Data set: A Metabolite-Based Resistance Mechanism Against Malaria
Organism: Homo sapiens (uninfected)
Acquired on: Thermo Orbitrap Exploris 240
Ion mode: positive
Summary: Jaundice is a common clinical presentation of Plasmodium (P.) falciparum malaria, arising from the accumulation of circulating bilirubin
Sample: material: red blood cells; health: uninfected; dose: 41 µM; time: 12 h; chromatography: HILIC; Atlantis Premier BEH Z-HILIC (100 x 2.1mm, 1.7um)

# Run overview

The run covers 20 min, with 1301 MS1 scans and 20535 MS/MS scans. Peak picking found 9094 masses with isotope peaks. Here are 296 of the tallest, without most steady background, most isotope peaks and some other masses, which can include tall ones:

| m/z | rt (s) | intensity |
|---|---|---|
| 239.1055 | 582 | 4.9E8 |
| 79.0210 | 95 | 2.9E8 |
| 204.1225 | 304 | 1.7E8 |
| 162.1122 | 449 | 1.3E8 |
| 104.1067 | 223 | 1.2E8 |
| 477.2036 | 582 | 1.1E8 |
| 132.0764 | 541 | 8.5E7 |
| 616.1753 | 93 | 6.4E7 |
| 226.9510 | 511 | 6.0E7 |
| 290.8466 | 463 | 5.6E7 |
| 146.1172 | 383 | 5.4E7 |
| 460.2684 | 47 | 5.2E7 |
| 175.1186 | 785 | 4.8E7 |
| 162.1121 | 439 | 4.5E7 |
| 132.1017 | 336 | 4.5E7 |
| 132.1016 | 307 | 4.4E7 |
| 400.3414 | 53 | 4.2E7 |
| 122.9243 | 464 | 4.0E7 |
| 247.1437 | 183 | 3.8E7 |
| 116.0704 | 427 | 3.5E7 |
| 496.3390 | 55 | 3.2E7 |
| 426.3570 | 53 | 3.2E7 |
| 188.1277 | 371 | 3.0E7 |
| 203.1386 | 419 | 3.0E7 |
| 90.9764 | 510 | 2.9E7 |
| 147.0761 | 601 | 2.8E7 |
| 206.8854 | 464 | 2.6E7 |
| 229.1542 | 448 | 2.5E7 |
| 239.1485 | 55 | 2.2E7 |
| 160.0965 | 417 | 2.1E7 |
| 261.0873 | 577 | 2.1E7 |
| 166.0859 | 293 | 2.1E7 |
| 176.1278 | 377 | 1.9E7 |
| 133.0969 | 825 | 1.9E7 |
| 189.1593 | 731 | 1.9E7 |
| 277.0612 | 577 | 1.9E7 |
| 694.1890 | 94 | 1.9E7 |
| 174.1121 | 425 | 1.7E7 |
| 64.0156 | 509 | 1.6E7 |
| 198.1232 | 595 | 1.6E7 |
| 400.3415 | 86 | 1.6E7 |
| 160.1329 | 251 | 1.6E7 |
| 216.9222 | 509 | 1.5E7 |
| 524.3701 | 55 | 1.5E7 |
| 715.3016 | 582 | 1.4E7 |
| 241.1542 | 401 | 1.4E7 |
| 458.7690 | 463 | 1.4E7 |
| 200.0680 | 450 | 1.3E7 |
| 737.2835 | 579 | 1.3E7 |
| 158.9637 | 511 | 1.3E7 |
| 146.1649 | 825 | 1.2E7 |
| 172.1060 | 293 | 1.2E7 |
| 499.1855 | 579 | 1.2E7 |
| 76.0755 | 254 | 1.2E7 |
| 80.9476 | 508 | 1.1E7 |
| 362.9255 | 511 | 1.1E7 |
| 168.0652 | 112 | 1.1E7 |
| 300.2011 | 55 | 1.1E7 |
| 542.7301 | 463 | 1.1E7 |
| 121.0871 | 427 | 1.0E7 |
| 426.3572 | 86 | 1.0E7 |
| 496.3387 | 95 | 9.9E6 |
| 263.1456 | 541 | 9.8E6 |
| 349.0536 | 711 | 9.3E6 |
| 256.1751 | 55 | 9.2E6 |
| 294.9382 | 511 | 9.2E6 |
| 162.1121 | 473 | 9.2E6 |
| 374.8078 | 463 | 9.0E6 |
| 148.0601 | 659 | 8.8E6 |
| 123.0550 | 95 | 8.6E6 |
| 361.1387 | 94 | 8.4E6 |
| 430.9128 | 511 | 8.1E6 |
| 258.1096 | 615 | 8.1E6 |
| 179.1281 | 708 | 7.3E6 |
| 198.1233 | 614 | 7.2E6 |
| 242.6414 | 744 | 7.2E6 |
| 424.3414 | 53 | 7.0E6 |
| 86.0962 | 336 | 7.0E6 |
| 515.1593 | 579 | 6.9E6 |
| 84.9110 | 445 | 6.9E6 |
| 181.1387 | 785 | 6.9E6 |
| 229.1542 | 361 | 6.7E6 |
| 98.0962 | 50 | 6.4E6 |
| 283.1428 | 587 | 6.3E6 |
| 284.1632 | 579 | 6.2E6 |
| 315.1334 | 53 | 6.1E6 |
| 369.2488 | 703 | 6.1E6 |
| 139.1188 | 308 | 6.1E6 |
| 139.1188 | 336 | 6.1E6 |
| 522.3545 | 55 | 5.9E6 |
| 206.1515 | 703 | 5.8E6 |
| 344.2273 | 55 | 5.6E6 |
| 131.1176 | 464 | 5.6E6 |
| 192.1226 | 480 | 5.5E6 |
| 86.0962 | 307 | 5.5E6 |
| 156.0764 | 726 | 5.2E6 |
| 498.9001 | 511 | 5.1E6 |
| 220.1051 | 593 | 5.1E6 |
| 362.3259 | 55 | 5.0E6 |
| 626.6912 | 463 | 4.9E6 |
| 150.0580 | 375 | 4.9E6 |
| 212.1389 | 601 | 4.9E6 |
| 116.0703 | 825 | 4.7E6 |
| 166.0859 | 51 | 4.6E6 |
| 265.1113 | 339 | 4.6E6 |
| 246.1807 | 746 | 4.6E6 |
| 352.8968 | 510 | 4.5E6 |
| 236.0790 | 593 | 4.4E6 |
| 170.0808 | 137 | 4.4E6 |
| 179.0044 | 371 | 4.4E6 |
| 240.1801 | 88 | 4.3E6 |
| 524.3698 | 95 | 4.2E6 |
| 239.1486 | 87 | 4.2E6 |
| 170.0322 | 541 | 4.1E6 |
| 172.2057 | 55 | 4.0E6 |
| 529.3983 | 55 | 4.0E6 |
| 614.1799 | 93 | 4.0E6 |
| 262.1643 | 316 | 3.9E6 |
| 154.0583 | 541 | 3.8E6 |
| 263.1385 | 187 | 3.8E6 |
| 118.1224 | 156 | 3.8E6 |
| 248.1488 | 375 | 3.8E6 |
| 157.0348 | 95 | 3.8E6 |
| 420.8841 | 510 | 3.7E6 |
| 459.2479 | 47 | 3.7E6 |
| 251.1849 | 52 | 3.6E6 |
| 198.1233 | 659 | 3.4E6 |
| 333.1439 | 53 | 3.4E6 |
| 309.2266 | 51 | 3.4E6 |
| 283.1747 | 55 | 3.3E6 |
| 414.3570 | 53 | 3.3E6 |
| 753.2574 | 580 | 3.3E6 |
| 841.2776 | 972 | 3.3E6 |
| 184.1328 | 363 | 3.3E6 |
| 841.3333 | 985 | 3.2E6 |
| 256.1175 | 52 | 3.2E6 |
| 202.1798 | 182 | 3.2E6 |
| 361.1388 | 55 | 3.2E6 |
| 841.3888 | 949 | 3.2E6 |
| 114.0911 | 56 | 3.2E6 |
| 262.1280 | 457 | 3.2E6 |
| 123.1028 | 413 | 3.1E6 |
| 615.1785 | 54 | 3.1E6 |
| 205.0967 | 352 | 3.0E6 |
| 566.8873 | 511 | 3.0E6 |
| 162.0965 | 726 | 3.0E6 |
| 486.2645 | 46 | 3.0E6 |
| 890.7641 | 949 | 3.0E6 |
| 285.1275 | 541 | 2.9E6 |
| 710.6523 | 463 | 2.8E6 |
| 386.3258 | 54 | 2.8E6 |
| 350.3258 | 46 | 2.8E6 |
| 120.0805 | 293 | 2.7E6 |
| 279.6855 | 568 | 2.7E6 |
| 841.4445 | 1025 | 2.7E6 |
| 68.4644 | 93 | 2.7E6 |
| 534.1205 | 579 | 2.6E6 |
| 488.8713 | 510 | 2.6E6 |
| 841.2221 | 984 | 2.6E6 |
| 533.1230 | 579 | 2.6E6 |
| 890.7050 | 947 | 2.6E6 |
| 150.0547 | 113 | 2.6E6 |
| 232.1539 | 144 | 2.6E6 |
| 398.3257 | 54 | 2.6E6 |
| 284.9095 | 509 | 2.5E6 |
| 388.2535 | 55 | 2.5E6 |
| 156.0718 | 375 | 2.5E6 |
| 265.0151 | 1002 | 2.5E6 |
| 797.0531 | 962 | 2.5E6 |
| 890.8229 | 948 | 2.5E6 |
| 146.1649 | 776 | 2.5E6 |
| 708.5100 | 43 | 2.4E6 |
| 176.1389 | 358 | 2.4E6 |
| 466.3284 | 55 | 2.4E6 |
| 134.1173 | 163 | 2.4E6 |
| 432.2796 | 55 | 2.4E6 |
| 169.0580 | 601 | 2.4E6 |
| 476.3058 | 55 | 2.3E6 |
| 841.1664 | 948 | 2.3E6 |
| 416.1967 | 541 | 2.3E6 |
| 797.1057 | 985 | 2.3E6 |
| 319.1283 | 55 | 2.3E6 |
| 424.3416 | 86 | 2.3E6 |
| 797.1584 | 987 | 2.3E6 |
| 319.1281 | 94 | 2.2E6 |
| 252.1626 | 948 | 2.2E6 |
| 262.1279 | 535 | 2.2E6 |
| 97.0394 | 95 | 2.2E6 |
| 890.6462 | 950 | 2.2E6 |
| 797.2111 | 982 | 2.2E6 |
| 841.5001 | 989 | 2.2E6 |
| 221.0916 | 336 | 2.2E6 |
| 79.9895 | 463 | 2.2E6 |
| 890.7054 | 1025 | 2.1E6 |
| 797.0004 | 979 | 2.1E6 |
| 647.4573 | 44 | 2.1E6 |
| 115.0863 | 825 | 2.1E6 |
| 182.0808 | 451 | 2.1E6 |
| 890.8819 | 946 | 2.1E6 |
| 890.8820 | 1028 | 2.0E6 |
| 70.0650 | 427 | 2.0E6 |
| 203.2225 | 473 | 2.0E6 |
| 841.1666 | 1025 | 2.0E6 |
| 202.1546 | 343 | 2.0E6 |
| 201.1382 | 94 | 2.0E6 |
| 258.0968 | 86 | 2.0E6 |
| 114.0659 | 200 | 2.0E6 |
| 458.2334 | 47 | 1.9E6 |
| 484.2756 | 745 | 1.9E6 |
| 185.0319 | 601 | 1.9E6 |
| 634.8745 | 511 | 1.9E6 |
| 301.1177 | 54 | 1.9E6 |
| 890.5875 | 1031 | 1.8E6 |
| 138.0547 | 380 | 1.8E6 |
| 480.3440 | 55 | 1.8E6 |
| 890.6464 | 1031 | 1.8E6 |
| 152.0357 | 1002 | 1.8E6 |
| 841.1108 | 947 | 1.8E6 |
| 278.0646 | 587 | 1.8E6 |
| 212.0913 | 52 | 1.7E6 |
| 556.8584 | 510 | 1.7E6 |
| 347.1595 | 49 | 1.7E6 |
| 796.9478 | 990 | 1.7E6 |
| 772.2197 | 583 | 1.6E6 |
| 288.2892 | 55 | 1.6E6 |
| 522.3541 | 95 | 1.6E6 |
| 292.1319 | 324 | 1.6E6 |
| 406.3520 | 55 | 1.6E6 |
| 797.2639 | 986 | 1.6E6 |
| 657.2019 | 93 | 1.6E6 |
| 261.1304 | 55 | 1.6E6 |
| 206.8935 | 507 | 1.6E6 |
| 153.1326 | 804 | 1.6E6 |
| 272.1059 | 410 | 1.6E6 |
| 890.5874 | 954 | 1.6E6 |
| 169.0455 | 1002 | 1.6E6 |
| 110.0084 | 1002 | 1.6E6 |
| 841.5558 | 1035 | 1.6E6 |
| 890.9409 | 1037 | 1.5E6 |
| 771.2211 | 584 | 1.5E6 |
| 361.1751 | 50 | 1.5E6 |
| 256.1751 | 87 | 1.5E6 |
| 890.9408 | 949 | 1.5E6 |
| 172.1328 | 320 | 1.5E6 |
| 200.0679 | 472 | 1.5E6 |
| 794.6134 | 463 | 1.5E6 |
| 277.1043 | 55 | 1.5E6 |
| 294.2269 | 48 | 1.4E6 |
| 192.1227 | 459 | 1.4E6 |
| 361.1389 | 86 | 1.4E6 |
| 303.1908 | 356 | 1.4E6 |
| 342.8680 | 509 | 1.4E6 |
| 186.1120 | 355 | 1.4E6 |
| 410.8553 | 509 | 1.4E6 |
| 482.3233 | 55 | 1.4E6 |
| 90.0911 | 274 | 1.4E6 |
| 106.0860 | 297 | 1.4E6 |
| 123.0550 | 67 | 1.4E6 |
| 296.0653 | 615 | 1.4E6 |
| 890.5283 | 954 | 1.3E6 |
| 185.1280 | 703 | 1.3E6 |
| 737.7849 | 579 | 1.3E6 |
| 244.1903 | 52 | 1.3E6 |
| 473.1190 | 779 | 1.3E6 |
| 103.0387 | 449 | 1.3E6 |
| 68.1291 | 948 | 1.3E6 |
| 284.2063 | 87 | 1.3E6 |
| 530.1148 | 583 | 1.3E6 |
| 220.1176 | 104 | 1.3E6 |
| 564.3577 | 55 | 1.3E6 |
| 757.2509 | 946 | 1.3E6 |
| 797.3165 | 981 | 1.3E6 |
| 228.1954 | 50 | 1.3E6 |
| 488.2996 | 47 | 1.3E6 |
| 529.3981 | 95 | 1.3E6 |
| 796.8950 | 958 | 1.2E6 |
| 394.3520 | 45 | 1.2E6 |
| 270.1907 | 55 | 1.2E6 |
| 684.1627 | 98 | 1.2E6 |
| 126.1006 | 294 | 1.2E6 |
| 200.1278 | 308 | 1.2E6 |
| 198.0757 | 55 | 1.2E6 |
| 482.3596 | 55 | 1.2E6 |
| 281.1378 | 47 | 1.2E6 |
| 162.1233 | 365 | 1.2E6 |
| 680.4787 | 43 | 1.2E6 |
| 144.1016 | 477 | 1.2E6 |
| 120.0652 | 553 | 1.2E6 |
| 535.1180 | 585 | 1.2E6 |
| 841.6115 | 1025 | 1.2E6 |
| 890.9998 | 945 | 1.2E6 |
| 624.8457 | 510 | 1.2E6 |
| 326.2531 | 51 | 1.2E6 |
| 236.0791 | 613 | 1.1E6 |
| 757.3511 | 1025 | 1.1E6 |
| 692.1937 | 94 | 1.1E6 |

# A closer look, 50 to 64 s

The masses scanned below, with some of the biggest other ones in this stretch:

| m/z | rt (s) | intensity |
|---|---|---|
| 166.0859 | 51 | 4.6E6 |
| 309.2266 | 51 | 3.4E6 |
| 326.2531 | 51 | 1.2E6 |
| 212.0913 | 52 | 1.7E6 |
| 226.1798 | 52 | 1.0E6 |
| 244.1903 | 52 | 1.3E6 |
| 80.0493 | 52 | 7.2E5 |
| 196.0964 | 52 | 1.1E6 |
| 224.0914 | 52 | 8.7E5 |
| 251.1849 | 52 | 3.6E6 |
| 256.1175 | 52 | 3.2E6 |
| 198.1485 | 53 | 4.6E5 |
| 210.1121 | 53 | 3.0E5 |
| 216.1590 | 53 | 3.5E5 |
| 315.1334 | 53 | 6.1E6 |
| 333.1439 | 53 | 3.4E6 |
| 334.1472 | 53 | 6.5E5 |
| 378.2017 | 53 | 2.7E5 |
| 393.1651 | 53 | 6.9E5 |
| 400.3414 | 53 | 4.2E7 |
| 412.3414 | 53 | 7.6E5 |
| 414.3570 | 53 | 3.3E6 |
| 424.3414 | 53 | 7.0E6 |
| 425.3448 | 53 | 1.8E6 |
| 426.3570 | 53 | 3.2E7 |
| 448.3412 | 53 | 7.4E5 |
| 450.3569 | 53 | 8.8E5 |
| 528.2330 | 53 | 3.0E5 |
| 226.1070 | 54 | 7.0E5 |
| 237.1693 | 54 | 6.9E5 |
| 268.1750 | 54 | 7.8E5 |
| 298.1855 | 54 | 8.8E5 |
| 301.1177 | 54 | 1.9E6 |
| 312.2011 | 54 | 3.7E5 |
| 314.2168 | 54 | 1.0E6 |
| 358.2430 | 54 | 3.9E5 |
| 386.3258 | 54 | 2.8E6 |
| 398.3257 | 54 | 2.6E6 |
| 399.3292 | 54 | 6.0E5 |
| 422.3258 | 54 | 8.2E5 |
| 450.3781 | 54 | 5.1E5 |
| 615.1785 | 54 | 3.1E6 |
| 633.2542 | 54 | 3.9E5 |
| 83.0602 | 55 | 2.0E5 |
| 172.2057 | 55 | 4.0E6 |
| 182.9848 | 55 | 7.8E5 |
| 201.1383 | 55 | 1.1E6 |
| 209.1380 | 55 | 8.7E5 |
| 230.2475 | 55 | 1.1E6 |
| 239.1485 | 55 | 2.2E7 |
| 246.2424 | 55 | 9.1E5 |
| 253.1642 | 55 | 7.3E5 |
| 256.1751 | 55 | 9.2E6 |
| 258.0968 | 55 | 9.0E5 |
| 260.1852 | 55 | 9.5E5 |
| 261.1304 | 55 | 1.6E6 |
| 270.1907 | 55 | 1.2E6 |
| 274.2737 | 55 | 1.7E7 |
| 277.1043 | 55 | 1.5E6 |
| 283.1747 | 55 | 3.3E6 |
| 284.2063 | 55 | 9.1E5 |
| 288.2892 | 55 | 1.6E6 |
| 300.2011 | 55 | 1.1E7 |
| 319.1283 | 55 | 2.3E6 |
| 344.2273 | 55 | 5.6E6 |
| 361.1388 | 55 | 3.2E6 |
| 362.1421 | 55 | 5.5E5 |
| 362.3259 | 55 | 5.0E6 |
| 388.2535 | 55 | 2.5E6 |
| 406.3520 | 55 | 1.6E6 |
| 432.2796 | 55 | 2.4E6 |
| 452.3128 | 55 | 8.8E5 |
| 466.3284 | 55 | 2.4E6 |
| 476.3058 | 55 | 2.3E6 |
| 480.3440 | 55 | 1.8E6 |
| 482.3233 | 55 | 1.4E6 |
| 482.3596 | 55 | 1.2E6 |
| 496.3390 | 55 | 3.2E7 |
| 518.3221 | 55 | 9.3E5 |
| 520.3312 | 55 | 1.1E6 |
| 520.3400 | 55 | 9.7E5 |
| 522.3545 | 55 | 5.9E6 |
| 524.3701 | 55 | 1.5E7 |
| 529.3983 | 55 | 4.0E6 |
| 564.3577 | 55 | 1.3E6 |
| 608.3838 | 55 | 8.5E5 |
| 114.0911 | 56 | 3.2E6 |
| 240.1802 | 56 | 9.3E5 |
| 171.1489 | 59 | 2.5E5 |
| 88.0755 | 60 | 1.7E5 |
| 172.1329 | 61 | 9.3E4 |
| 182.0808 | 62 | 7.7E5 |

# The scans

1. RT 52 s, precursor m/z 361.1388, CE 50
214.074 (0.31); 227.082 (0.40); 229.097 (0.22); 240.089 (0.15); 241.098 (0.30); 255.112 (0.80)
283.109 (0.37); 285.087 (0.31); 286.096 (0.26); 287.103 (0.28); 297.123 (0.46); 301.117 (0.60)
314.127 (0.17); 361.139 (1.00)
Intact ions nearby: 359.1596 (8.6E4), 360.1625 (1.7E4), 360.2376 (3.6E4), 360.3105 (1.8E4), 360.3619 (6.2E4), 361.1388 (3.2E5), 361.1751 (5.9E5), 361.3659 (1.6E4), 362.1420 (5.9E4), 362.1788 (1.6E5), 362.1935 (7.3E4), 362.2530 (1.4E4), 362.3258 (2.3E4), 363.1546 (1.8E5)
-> Ion formula probably C18H21N2O6+. The spectrum may be mixed.
Annotated peaks: 214.074: C12H10N2O2+•; 227.082: C13H11N2O2+; 229.097: C13H13N2O2+; 240.089: C14H12N2O2+•; 241.098: C14H13N2O2+; 255.112: C15H15N2O2+; 285.087: C15H13N2O4+ loss of C3H8O2; 287.103: C15H15N2O4+ loss of C3H6O2; 297.123: C17H17N2O3+ loss of CH2O2 + H2O; 301.117: C16H17N2O4+ loss of C2H4O2; 361.139: C18H21N2O6+ precursor

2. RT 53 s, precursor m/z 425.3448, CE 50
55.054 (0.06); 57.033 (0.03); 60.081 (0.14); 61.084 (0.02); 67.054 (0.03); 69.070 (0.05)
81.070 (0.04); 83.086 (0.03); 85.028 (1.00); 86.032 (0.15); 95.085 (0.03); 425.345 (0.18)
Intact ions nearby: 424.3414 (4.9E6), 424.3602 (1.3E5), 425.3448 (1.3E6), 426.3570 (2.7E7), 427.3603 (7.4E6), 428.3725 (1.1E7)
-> The ion is C25H46NO4+. Class: Fatty Acyls. The selected precursor is its M+1 isotope peak.

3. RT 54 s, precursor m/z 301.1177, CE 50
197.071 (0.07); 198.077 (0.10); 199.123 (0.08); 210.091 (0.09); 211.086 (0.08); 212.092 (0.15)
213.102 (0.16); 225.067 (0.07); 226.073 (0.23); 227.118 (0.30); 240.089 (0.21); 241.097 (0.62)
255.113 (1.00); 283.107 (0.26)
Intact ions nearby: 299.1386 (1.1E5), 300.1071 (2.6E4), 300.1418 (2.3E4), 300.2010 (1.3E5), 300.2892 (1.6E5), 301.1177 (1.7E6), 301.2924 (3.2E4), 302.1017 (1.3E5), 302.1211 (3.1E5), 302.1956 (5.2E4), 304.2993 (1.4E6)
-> C16H17N2O4+; most likely C16H16N2O4 as [M+H]+. No structure assigned.
Annotated peaks: 197.071: C12H9N2O+; 199.123: C13H15N2+; 210.091: C14H12NO+ loss of C2H5NO3; 211.086: C13H11N2O+ loss of C3H6O3; 212.092: C10H14NO4+ loss of C6H3N; 213.102: C13H13N2O+ loss of C3H4O3; 226.073: C13H10N2O2+•; 227.118: C14H15N2O+ loss of C2H2O3; 240.089: C14H12N2O2+•; 241.097: C14H13N2O2+ loss of C2H4O2; 255.113: C15H15N2O2+ loss of CH2O2; 283.107: C16H15N2O3+ loss of H2O

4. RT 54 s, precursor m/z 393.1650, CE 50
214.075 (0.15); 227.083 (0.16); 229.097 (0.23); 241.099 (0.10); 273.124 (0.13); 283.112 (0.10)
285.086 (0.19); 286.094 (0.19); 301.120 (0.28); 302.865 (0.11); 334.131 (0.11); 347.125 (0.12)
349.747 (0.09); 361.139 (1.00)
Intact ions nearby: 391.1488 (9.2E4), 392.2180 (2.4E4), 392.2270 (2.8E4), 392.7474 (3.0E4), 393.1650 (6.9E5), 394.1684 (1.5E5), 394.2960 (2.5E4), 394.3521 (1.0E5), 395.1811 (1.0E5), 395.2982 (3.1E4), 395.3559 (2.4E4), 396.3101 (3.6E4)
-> Ion formula probably C19H25N2O7+. Another ion of the same compound would help confirm this.
Annotated peaks: 229.097: C13H13N2O2+; 286.094: C15H14N2O4+•; 361.139: C18H21N2O6+ loss of CH4O

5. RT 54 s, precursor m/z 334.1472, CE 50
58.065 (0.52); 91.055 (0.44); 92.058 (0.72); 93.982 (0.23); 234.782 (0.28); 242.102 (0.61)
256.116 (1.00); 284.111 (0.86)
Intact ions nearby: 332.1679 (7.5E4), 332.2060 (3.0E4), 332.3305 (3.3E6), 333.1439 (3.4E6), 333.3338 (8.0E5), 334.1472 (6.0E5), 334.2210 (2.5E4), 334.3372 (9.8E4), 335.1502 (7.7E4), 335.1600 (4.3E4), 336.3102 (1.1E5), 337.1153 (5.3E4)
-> Ion formula probably C17H21N2O5+. The selected precursor is its M+1 isotope peak.

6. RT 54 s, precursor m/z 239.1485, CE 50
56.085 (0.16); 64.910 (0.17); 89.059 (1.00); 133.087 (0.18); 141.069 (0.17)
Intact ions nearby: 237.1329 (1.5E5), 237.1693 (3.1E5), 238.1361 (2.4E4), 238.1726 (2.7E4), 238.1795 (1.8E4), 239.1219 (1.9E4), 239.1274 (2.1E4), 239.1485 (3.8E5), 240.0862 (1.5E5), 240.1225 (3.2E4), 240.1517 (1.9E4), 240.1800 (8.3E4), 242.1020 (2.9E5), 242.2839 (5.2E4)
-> [M+H]+ of C10H22O6; best candidate, uncertain: pentaethylene glycol, OCCOCCOCCOCCOCCO.
Candidates for C10H22O6 [M+H]+, with the chance of each: pentaethylene glycol, OCCOCCOCCOCCOCCO (59%); not listed (41%)
Annotated peaks: 89.059: C4H9O2+

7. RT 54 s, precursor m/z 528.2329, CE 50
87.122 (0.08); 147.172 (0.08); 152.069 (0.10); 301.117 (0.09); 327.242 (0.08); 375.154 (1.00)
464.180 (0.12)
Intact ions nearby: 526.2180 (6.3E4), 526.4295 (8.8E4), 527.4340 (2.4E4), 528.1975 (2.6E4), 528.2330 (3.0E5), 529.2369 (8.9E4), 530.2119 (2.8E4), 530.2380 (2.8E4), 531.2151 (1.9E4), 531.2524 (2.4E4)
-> Ion formula probably C27H34N3O8+. A better scan would help confirm this.
Annotated peaks: 152.069: C8H10NO2+; 327.242: C21H31N2O+; 375.154: C19H23N2O6+

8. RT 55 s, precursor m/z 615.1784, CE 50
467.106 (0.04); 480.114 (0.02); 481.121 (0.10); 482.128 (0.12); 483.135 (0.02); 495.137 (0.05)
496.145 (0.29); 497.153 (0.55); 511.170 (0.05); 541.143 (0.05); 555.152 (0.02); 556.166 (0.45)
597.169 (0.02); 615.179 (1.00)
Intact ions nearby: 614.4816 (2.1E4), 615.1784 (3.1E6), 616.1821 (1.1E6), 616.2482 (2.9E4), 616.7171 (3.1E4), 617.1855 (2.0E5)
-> Ranked ion formulas (unconfirmed): C27H32N2NaO13+ 0.48.

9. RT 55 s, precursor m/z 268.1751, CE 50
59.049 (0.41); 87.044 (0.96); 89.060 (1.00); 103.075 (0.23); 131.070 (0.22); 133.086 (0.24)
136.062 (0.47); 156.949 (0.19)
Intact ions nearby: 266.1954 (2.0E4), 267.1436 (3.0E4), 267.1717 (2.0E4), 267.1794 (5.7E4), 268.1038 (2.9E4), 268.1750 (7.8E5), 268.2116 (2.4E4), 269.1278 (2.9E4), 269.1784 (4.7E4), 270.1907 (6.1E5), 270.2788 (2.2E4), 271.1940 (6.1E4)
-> C11H26NO6+; most likely C11H22O6 as [M+NH4]+. No structure assigned.
Candidates for C11H22O6 [M+NH4]+, with the chance of each: COCCOCCOCCOCCOCC=O (33%); methyl 3-[2-[2-(2-methoxyethoxy)ethoxy]ethoxy]propanoate, COCCOCCOCCOCCC(=O)OC (6%); not listed (61%)
Annotated peaks: 59.049: C3H7O+; 87.044: C4H7O2+; 89.060: C4H9O2+; 103.075: C5H11O2+; 131.070: C6H11O3+; 133.086: C6H13O3+

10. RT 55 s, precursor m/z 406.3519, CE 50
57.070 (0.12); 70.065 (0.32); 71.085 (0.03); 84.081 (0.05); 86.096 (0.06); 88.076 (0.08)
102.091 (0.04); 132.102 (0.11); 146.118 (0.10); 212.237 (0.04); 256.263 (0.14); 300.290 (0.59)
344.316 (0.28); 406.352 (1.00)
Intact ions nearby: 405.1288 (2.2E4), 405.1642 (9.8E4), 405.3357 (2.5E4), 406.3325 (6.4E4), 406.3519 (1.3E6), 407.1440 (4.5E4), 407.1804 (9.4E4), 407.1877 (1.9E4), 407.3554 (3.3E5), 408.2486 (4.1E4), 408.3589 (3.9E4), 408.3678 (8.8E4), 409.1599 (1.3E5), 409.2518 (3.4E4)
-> Tentatively CCCCCCCCCCCCN(CCOCCO)CCOCCOCCO or a related isomer (C22H47NO5, [M+H]+). Class: Organonitrogen compounds.
Annotated peaks: 57.070: C4H9+; 70.065: C4H8N+; 71.085: C5H11+; 84.081: C5H10N+; 86.096: C5H12N+; 88.076: C4H10NO+; 102.091: C5H12NO+; 132.102: C6H14NO2+; 146.118: C7H16NO2+; 212.237: C14H30N+; 256.263: C16H34NO+; 300.290: C18H38NO2+; 344.316: C20H42NO3+ loss of C2H6O2; 406.352: C22H48NO5+ precursor

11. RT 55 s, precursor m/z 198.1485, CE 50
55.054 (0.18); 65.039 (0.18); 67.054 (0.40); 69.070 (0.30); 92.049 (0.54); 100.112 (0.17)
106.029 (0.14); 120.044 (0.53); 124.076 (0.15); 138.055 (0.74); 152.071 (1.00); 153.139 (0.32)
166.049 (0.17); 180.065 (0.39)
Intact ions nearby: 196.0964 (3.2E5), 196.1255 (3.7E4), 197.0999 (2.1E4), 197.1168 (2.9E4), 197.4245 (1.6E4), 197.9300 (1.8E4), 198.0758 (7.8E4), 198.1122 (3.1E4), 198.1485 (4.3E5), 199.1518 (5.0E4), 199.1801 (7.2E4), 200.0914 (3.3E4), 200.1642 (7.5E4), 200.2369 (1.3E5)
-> Ion formula probably C11H20NO2+. A better scan would help confirm this. Much of the strong signal is not assigned to this ion.

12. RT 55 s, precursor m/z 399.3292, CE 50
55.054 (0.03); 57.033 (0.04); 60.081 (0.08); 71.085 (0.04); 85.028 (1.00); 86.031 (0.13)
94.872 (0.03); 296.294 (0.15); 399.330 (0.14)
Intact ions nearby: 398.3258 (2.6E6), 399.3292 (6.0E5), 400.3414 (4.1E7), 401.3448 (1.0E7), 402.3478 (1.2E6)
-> The ion is C23H44NO4+. The selected precursor is its M+1 isotope peak.

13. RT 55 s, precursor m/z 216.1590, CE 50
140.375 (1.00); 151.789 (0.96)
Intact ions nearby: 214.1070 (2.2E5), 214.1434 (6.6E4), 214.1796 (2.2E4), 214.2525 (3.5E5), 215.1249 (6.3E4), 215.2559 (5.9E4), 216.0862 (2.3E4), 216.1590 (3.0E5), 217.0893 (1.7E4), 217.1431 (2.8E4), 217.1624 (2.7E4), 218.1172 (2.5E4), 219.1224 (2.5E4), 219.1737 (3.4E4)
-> Ion formula probably C11H22NO3+. A better scan would help confirm this.

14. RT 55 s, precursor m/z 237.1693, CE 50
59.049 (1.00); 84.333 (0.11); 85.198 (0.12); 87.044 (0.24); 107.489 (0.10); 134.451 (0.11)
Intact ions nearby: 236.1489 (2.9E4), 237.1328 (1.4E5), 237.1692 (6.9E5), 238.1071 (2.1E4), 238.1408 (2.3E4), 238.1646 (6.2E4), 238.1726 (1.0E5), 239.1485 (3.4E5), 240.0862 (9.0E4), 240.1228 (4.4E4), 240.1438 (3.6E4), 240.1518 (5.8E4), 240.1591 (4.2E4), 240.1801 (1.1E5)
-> C11H25O5+; most likely C11H24O5 as [M+H]+. No structure assigned. Class: Organooxygen compounds.
Candidates for C11H24O5 [M+H]+, with the chance of each: 1,1-diethoxy-2-[2-(2-methoxyethoxy)ethoxy]ethane, CCOC(COCCOCCOC)OCC (36%); not listed (64%)
Annotated peaks: 59.049: C3H7O+; 87.044: C4H7O2+

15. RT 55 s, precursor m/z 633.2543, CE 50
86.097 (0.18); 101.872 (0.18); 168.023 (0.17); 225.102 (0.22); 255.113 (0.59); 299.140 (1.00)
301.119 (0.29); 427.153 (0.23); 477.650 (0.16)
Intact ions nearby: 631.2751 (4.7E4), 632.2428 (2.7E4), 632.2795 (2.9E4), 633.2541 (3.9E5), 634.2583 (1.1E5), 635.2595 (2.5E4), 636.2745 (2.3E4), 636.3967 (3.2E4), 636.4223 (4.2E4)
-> Ion formula probably C33H37N4O9+. This spectrum alone may not be enough to confirm it.

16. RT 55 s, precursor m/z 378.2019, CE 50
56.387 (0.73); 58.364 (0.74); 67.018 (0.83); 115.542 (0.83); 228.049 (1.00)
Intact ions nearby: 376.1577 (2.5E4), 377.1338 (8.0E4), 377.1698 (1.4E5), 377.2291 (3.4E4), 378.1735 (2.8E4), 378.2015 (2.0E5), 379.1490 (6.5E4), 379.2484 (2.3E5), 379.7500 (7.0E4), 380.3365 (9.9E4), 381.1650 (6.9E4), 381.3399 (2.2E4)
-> Ion formula probably C19H28N3O5+. Another ion of the same compound would help confirm this. Much of the strong signal is not assigned to this ion.

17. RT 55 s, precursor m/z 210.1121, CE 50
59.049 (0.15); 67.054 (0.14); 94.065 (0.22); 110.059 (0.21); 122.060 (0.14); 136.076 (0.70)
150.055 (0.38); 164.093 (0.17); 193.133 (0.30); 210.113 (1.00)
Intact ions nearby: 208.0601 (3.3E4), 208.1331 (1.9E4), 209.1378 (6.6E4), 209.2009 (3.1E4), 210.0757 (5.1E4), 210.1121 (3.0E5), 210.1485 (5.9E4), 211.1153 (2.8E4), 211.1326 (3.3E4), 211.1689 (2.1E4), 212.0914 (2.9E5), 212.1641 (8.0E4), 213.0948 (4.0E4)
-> C11H16NO3+; most likely C11H15NO3 as [M+H]+. No structure assigned.
Annotated peaks: 59.049: C3H7O+; 67.054: C5H7+; 94.065: C6H8N+; 122.060: C7H8NO+ loss of C4H8O2; 136.076: C8H10NO+ loss of C3H6O2; 150.055: C8H8NO2+ loss of C3H8O; 210.113: C11H16NO3+ precursor

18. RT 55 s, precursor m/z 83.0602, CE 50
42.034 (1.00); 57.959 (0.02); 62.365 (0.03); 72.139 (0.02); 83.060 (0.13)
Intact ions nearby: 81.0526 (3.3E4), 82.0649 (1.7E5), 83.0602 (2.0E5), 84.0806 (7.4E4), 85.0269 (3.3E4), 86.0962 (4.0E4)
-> The ion is C4H7N2+. A better scan would help confirm this.
Annotated peaks: 42.034: C2H4N+ loss of C2H3N; 83.060: C4H7N2+ precursor

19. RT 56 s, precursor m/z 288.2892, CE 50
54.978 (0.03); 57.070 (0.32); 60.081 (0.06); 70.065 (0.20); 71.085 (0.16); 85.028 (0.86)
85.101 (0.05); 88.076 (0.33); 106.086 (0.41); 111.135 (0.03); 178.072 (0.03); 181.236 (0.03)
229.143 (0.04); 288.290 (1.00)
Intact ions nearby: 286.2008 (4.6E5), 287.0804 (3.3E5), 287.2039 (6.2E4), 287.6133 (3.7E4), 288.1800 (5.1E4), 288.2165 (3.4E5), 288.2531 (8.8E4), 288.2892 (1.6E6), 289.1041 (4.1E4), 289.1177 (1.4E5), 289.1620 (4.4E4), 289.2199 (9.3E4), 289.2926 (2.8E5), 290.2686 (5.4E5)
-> The ion is C17H38NO2+. Class: Fatty Acyls.
Annotated peaks: 57.070: C4H9+; 71.085: C5H11+; 85.101: C6H13+; 288.290: C17H38NO2+ precursor

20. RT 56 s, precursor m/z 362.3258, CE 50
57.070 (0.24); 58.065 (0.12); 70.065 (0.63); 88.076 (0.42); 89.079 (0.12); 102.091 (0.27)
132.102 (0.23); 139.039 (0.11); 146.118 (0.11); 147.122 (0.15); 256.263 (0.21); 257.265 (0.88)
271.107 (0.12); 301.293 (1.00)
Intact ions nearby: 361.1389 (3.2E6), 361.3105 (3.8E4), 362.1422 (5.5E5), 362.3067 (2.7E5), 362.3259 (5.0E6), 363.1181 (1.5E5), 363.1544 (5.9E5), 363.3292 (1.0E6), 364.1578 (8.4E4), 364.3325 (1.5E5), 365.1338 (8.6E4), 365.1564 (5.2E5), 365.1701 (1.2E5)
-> C20H44NO4+; most likely C20H44NO4 as [M]+. No structure assigned.

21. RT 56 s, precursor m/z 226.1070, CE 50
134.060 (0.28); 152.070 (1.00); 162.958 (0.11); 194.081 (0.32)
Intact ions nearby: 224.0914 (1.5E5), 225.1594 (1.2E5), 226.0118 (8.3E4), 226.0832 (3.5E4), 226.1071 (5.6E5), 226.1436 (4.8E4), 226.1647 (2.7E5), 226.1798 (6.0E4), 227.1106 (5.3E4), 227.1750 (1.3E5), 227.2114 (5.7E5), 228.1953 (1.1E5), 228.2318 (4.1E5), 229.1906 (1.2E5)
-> C11H16NO4+; most likely C11H15NO4 as [M+H]+. No structure assigned.
Candidates for C11H15NO4 [M+H]+, with the chance of each: Etilevodopa, CCOC(=O)C(N)Cc1ccc(O)c(O)c1 (11%); not listed (89%)
Annotated peaks: 134.060: C8H8NO+ loss of C3H8O3; 152.070: C8H10NO2+ loss of C3H6O2; 194.081: C10H12NO3+ loss of CH4O

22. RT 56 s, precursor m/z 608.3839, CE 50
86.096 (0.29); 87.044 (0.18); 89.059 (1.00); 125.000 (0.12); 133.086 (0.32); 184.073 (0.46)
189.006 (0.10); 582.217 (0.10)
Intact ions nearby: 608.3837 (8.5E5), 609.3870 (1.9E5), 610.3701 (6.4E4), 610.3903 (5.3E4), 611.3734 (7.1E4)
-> Fragments with one fitting formula: 133.086 C6H13O3+, 89.059 C4H9O2+, 87.044 C4H7O2+, 86.096 C5H12N+. Possible markers: 133.086 (polyethylene glycol unit), 89.059 (polyethylene glycol unit).

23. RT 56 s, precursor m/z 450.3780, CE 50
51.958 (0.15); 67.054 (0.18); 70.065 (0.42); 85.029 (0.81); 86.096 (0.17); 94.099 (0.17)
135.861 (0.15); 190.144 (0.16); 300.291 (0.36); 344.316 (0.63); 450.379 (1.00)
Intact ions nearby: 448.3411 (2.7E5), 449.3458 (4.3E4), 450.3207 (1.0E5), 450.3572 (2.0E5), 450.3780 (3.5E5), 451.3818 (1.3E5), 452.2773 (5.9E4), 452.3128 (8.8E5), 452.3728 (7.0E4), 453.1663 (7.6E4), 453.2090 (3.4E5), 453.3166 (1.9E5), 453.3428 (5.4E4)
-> Ion formula probably C24H52NO6+.
Annotated peaks: 67.054: C5H7+; 70.065: C4H8N+; 85.029: C4H5O2+; 86.096: C5H12N+; 190.144: C9H20NO3+; 344.316: C20H42NO3+; 450.379: C24H52NO6+ precursor

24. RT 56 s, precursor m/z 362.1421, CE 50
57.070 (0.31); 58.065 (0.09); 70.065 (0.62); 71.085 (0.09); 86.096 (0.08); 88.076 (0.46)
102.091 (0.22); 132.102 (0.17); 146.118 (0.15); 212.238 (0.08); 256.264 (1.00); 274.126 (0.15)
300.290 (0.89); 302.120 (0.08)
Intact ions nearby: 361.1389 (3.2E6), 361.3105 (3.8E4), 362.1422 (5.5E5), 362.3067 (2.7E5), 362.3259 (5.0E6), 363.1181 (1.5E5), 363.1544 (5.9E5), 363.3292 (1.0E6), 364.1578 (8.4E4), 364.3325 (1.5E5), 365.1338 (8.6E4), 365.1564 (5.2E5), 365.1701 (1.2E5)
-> Ion formula probably C18H21N2O6+. The selected precursor is its M+1 isotope peak. The spectrum may be mixed.

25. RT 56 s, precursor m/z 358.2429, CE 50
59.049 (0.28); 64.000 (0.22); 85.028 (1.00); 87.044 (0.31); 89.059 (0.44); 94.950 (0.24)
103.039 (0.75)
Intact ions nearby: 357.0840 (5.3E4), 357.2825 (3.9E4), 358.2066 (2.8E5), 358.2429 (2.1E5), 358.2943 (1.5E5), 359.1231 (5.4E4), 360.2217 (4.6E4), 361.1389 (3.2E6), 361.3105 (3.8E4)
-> [M+NH4]+ of C15H32O8; best candidate, uncertain: COCCOCCOCCOCCOCCOCCOCCO. A better scan would help confirm this. The spectrum may be mixed.
Candidates for C15H32O8 [M+NH4]+, with the chance of each: COCCOCCOCCOCCOCCOCCOCCO (58%); not listed (42%)
Annotated peaks: 59.049: C3H7O+; 85.028: C4H5O2+; 87.044: C4H7O2+; 89.059: C4H9O2+; 103.039: C4H7O3+

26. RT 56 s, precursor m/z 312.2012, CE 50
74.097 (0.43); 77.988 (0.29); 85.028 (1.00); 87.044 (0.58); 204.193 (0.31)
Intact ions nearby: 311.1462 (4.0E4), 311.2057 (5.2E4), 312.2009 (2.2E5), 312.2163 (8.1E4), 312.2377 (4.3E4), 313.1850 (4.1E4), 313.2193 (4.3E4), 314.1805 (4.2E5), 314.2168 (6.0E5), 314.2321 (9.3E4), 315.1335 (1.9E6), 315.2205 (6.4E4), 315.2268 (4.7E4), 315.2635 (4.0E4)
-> Ion formula probably C13H30NO7+. A better scan would help confirm this.
Annotated peaks: 74.097: C4H12N+; 85.028: C4H5O2+; 87.044: C4H7O2+

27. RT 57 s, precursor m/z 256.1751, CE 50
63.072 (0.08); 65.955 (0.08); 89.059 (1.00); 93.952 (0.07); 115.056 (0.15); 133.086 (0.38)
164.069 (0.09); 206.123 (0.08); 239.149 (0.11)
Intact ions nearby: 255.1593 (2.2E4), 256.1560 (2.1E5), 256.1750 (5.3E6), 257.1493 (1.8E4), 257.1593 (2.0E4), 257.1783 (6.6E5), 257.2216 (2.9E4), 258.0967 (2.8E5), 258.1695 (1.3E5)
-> Elutes with scan 6, and the two masses fit one molecule, C10H22O6, as [M+H]+ there and [M+NH4]+ here. [M+NH4]+ of C10H22O6, probably pentaethylene glycol, OCCOCCOCCOCCOCCO. Class: Organooxygen compounds.
Candidates for C10H22O6 [M+NH4]+, with the chance of each: pentaethylene glycol, OCCOCCOCCOCCOCCO (86%); not listed (14%)
Annotated peaks: 89.059: C4H9O2+ from *CCOCCO; 133.086: C6H13O3+ from *CCOCCOCCO; 239.149: C10H23O6+ loss of NH3

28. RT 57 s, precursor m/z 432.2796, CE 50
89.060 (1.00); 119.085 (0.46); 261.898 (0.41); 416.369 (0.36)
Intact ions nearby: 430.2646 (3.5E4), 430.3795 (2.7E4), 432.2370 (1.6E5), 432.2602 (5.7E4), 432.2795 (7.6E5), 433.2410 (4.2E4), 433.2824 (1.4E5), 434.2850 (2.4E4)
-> The ion is C18H42NO10+. A better scan would help confirm this.
Annotated peaks: 89.060: C4H9O2+; 119.085: C9H11+

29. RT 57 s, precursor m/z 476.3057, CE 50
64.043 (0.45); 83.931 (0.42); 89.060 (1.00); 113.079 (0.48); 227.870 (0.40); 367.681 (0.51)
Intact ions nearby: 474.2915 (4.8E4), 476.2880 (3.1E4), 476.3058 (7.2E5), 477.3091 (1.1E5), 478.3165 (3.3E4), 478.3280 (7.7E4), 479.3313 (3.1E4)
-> [M+NH4]+ of C20H42O11; best candidate, uncertain: decaethylene glycol, OCCOCCOCCOCCOCCOCCOCCOCCOCCOCCO. Much of the strong signal is not assigned to this ion.

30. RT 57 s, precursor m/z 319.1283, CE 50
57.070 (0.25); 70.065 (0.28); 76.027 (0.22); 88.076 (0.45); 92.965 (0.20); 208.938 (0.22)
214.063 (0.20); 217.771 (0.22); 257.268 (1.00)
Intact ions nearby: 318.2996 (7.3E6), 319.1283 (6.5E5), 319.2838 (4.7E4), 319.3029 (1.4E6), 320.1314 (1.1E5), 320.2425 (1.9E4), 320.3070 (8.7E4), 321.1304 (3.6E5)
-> Ion formula probably C16H19N2O5+. Another ion of the same compound would help confirm this. The spectrum may be mixed.

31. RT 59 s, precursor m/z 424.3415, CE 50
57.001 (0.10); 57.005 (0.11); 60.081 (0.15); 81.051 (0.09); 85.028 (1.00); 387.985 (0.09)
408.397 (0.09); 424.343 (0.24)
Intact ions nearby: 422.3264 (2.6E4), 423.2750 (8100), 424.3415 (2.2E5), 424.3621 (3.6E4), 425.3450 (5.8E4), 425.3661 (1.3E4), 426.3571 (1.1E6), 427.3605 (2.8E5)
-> Ion formula probably C25H46NO4+. Class: Fatty Acyls.
Annotated peaks: 60.081: C3H10N+; 85.028: C4H5O2+; 424.343: C25H46NO4+ precursor

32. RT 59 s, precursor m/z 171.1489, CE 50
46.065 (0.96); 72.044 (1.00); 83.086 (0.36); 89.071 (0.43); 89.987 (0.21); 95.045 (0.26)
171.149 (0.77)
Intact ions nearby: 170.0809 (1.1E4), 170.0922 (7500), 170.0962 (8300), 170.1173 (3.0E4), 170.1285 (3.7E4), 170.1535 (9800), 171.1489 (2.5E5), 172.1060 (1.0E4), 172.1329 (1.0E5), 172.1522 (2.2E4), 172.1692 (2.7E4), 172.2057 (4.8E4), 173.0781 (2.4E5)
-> [M+H]+ of C9H18N2O, probably 3-Cyclohexyl-1,1-dimethylurea, CN(C)C(=O)NC1CCCCC1. Class: Organic carbonic acids and derivatives.
Candidates for C9H18N2O [M+H]+, with the chance of each: 3-Cyclohexyl-1,1-dimethylurea, CN(C)C(=O)NC1CCCCC1 (90%); not listed (10%)
Annotated peaks: 46.065: C2H8N+; 72.044: C3H6NO+ loss of C6H13N; 83.086: C6H11+ from *C1CCCCC1; 89.071: C3H9N2O+ loss of C6H10; 171.149: C9H19N2O+ precursor

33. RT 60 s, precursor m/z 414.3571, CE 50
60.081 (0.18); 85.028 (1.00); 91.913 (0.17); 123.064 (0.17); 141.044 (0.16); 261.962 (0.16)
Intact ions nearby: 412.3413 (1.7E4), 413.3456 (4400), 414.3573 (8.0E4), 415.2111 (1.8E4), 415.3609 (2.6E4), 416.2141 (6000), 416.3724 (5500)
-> Ion formula probably C24H48NO4+. Class: Fatty Acyls.
Annotated peaks: 60.081: C3H10N+; 85.028: C4H5O2+; 123.064: C4H11O4+

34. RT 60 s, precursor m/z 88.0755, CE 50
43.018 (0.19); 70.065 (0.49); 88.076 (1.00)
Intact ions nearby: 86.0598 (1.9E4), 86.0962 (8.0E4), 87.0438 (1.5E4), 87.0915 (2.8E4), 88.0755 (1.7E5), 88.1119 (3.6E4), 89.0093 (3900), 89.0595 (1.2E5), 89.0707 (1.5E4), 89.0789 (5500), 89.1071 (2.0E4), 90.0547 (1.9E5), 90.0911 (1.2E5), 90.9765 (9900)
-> C4H10NO+; most likely C4H9NO as [M+H]+. No structure assigned.
Candidates for C4H9NO [M+H]+, with the chance of each: Dimethylacetamide, CC(=O)N(C)C (12%); 3-aminobutan-2-one, CC(=O)C(C)N (7%); pyrrolidin-3-ol, OC1CCNC1 (4%); 2-(1-Aziridinyl)ethanol, OCCN1CC1 (3%); not listed (74%)
Annotated peaks: 43.018: C2H3O+ loss of C2H7N; 70.065: C4H8N+ loss of H2O; 88.076: C4H10NO+ precursor

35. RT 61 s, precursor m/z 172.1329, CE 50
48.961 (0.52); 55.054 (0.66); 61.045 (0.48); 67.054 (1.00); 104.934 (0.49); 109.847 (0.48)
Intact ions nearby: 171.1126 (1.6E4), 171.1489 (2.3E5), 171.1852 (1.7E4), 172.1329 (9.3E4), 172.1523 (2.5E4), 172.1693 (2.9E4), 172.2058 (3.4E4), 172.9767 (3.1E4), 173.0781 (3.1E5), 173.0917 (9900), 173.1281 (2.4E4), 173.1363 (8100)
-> The ion is C9H18NO2+. Much of the strong signal is not assigned to this ion. The spectrum may be mixed.

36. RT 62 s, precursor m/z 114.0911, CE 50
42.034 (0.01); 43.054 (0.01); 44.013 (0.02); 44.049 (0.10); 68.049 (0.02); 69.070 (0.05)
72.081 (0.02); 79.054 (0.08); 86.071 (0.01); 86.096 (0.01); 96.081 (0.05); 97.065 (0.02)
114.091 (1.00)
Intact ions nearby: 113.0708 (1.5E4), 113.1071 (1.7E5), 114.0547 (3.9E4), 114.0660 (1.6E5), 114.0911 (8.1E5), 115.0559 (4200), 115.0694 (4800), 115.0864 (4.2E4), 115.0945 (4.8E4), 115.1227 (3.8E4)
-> [M+H]+ of C6H11NO, probably Caprolactam, OC1=NCCCCC1. Class: Lactams.
Candidates for C6H11NO [M+H]+, with the chance of each: Caprolactam, OC1=NCCCCC1 (78%); Cyclohexanone oxime, ON=C1CCCCC1 (9%); not listed (13%)
Annotated peaks: 42.034: C2H4N+ loss of C4H8O; 43.054: C3H7+ loss of C3H5NO; 44.013: CH2NO+ loss of C5H10; 44.049: C2H6N+ loss of C4H6O; 68.049: C4H6N+ loss of C2H6O; 69.070: C5H9+ loss of CH3NO; 72.081: C4H10N+ loss of C2H2O; 79.054: C6H7+ loss of H2O + NH3; 86.096: C5H12N+ loss of CO; 96.081: C6H10N+ loss of H2O; 97.065: C6H9O+ loss of NH3; 114.091: C6H12NO+ precursor

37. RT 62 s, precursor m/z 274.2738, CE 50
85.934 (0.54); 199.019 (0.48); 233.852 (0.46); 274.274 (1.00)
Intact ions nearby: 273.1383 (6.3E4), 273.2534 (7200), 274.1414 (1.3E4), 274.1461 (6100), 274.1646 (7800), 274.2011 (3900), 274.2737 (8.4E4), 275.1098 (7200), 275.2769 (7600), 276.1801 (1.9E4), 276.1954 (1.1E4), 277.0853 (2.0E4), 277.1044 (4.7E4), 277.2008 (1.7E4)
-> Ion formula probably C16H36NO2+. Much of the strong signal is not assigned to this ion.

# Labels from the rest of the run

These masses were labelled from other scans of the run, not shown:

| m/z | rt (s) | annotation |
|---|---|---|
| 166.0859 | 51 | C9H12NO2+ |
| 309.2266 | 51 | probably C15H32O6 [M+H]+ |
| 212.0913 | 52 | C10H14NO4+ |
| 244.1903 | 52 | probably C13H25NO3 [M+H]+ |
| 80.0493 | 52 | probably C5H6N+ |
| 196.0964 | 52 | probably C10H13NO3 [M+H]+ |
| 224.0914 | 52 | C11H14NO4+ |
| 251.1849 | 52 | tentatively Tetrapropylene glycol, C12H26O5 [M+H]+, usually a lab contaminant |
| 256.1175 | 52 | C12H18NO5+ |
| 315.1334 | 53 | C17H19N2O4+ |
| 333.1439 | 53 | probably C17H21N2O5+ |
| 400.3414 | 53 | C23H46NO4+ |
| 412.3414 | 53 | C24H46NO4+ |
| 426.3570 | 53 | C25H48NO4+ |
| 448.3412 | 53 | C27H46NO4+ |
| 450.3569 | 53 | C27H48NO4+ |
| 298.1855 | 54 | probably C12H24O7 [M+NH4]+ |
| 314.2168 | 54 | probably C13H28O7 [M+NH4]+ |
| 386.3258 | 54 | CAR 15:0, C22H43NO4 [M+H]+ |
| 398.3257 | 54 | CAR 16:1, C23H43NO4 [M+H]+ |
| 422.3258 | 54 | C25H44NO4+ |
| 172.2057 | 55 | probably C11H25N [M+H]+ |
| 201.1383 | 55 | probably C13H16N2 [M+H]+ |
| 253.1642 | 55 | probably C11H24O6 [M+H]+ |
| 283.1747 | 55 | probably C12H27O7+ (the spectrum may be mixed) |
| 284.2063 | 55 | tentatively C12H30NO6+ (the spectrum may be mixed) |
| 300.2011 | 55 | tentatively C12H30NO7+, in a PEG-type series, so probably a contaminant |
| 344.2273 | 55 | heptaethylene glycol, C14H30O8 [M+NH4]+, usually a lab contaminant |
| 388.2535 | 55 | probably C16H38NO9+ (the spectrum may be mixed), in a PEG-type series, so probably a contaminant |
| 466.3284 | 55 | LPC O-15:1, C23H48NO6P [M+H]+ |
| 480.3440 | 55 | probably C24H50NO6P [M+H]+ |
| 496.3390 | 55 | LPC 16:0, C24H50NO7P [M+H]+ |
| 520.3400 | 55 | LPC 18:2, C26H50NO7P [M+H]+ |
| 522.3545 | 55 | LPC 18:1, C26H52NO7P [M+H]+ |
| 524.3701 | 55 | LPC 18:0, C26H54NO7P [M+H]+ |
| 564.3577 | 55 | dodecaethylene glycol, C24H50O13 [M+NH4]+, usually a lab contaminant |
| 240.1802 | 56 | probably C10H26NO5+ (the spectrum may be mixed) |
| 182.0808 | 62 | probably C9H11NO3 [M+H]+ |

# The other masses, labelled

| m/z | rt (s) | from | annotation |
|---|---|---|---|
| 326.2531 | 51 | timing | probably [M+NH4]+ of the molecule that gives 309.2266 (C15H32O6) |
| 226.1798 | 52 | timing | probably [M+H-H2O]+ of the molecule that gives 244.1903 (C13H25NO3) |
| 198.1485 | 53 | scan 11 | tentatively C11H20NO2+ (the spectrum may be mixed) |
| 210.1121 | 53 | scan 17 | probably C11H15NO3 [M+H]+ |
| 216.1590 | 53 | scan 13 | tentatively C11H22NO3+ |
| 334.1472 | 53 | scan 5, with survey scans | probably an isotope peak of 333.1439 |
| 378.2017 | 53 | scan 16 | tentatively C19H28N3O5+ (the spectrum may be mixed) |
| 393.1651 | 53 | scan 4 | tentatively C19H25N2O7+ |
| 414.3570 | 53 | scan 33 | tentatively C24H48NO4+ |
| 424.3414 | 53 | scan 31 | tentatively C25H46NO4+ |
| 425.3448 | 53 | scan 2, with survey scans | probably an isotope peak of 424.3414 |
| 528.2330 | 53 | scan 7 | tentatively C27H34N3O8+ |
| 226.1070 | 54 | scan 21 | probably C11H15NO4 [M+H]+ |
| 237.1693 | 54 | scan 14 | probably C11H24O5 [M+H]+ |
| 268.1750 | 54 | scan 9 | probably C11H22O6 [M+NH4]+ |
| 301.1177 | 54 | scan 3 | probably C16H16N2O4 [M+H]+ |
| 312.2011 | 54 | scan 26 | tentatively C13H30NO7+ |
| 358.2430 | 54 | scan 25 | tentatively COCCOCCOCCOCCOCCOCCOCCO, C15H32O8 [M+NH4]+ (the spectrum may be mixed), usually a lab contaminant |
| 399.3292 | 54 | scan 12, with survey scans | probably an isotope peak of 398.3257 |
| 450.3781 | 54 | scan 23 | tentatively C24H52NO6+ |
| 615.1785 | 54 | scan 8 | unassigned |
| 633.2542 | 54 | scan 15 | tentatively C33H37N4O9+ |
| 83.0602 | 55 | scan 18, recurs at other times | probably C4H7N2+ (perhaps background, or a peak's tail) |
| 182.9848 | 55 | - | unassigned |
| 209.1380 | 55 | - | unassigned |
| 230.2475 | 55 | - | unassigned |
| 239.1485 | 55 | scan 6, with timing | probably [M+H]+ of the molecule that gives 256.1751 (likely pentaethylene glycol), usually a lab contaminant |
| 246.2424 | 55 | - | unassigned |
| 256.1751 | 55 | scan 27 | likely pentaethylene glycol, C10H22O6 [M+NH4]+, usually a lab contaminant |
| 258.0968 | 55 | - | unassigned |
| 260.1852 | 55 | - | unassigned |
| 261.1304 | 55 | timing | probably [M+Na]+ of the molecule that gives 256.1751 (likely pentaethylene glycol), usually a lab contaminant |
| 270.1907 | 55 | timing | probably [M+NH4]+ of the molecule that gives 253.1642 (C11H24O6) |
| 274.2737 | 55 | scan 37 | tentatively C16H36NO2+ (the spectrum may be mixed) |
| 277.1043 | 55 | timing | probably [M+K]+ of the molecule that gives 256.1751 (likely pentaethylene glycol), usually a lab contaminant |
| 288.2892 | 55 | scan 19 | C17H38NO2+ |
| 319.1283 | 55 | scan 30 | tentatively C16H19N2O5+ (the spectrum may be mixed) |
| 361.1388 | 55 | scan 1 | tentatively C18H21N2O6+ (the spectrum may be mixed) |
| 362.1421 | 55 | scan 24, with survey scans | probably an isotope peak of 361.1388 |
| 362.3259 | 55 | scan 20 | probably C20H44NO4 [M]+ |
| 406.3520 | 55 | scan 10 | tentatively CCCCCCCCCCCCN(CCOCCO)CCOCCOCCO or an isomer, C22H47NO5 [M+H]+, usually a lab contaminant |
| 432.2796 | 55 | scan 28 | probably C18H42NO10+, in a PEG-type series, so probably a contaminant |
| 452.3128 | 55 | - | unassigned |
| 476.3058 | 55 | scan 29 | tentatively decaethylene glycol, C20H42O11 [M+NH4]+ (the spectrum may be mixed), usually a lab contaminant |
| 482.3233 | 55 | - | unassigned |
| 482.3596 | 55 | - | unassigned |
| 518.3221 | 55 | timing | probably [M+Na]+ of the molecule that gives 496.3390 (LPC 16:0) |
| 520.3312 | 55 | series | probably a PEG-type polymer or detergent, in a series with steps of C2H4O |
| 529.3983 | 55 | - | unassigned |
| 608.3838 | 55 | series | probably a PEG-type polymer or detergent, in a series with steps of C2H4O |
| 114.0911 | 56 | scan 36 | likely Caprolactam, C6H11NO [M+H]+, usually a lab contaminant |
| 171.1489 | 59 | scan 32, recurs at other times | likely 3-Cyclohexyl-1,1-dimethylurea, C9H18N2O [M+H]+ (perhaps background, or a peak's tail) |
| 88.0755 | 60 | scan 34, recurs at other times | probably C4H9NO [M+H]+ (perhaps background, or a peak's tail) |
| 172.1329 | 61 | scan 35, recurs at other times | probably C9H18NO2+ (the spectrum may be mixed) (perhaps background, or a peak's tail) |

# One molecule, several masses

- At 51 s, 2 masses probably come from one molecule, C15H32O6: 309.2266 [M+H]+ and 326.2531 [M+NH4]+.
- At 52 s, 2 masses probably come from one molecule, C13H25NO3: 244.1903 [M+H]+ and 226.1798 [M+H-H2O]+.
- At 55 s, 4 masses probably come from one molecule, likely pentaethylene glycol (C10H22O6), usually a lab contaminant: 256.1751 [M+NH4]+, 239.1485 [M+H]+, 261.1304 [M+Na]+ and 277.1043 [M+K]+.
- At 55 s, 2 masses probably come from one molecule, LPC 16:0 (C24H50NO7P): 496.3390 [M+H]+ and 518.3221 [M+Na]+.
- At 55 s, 2 masses probably come from one molecule, C11H24O6: 253.1642 [M+H]+ and 270.1907 [M+NH4]+.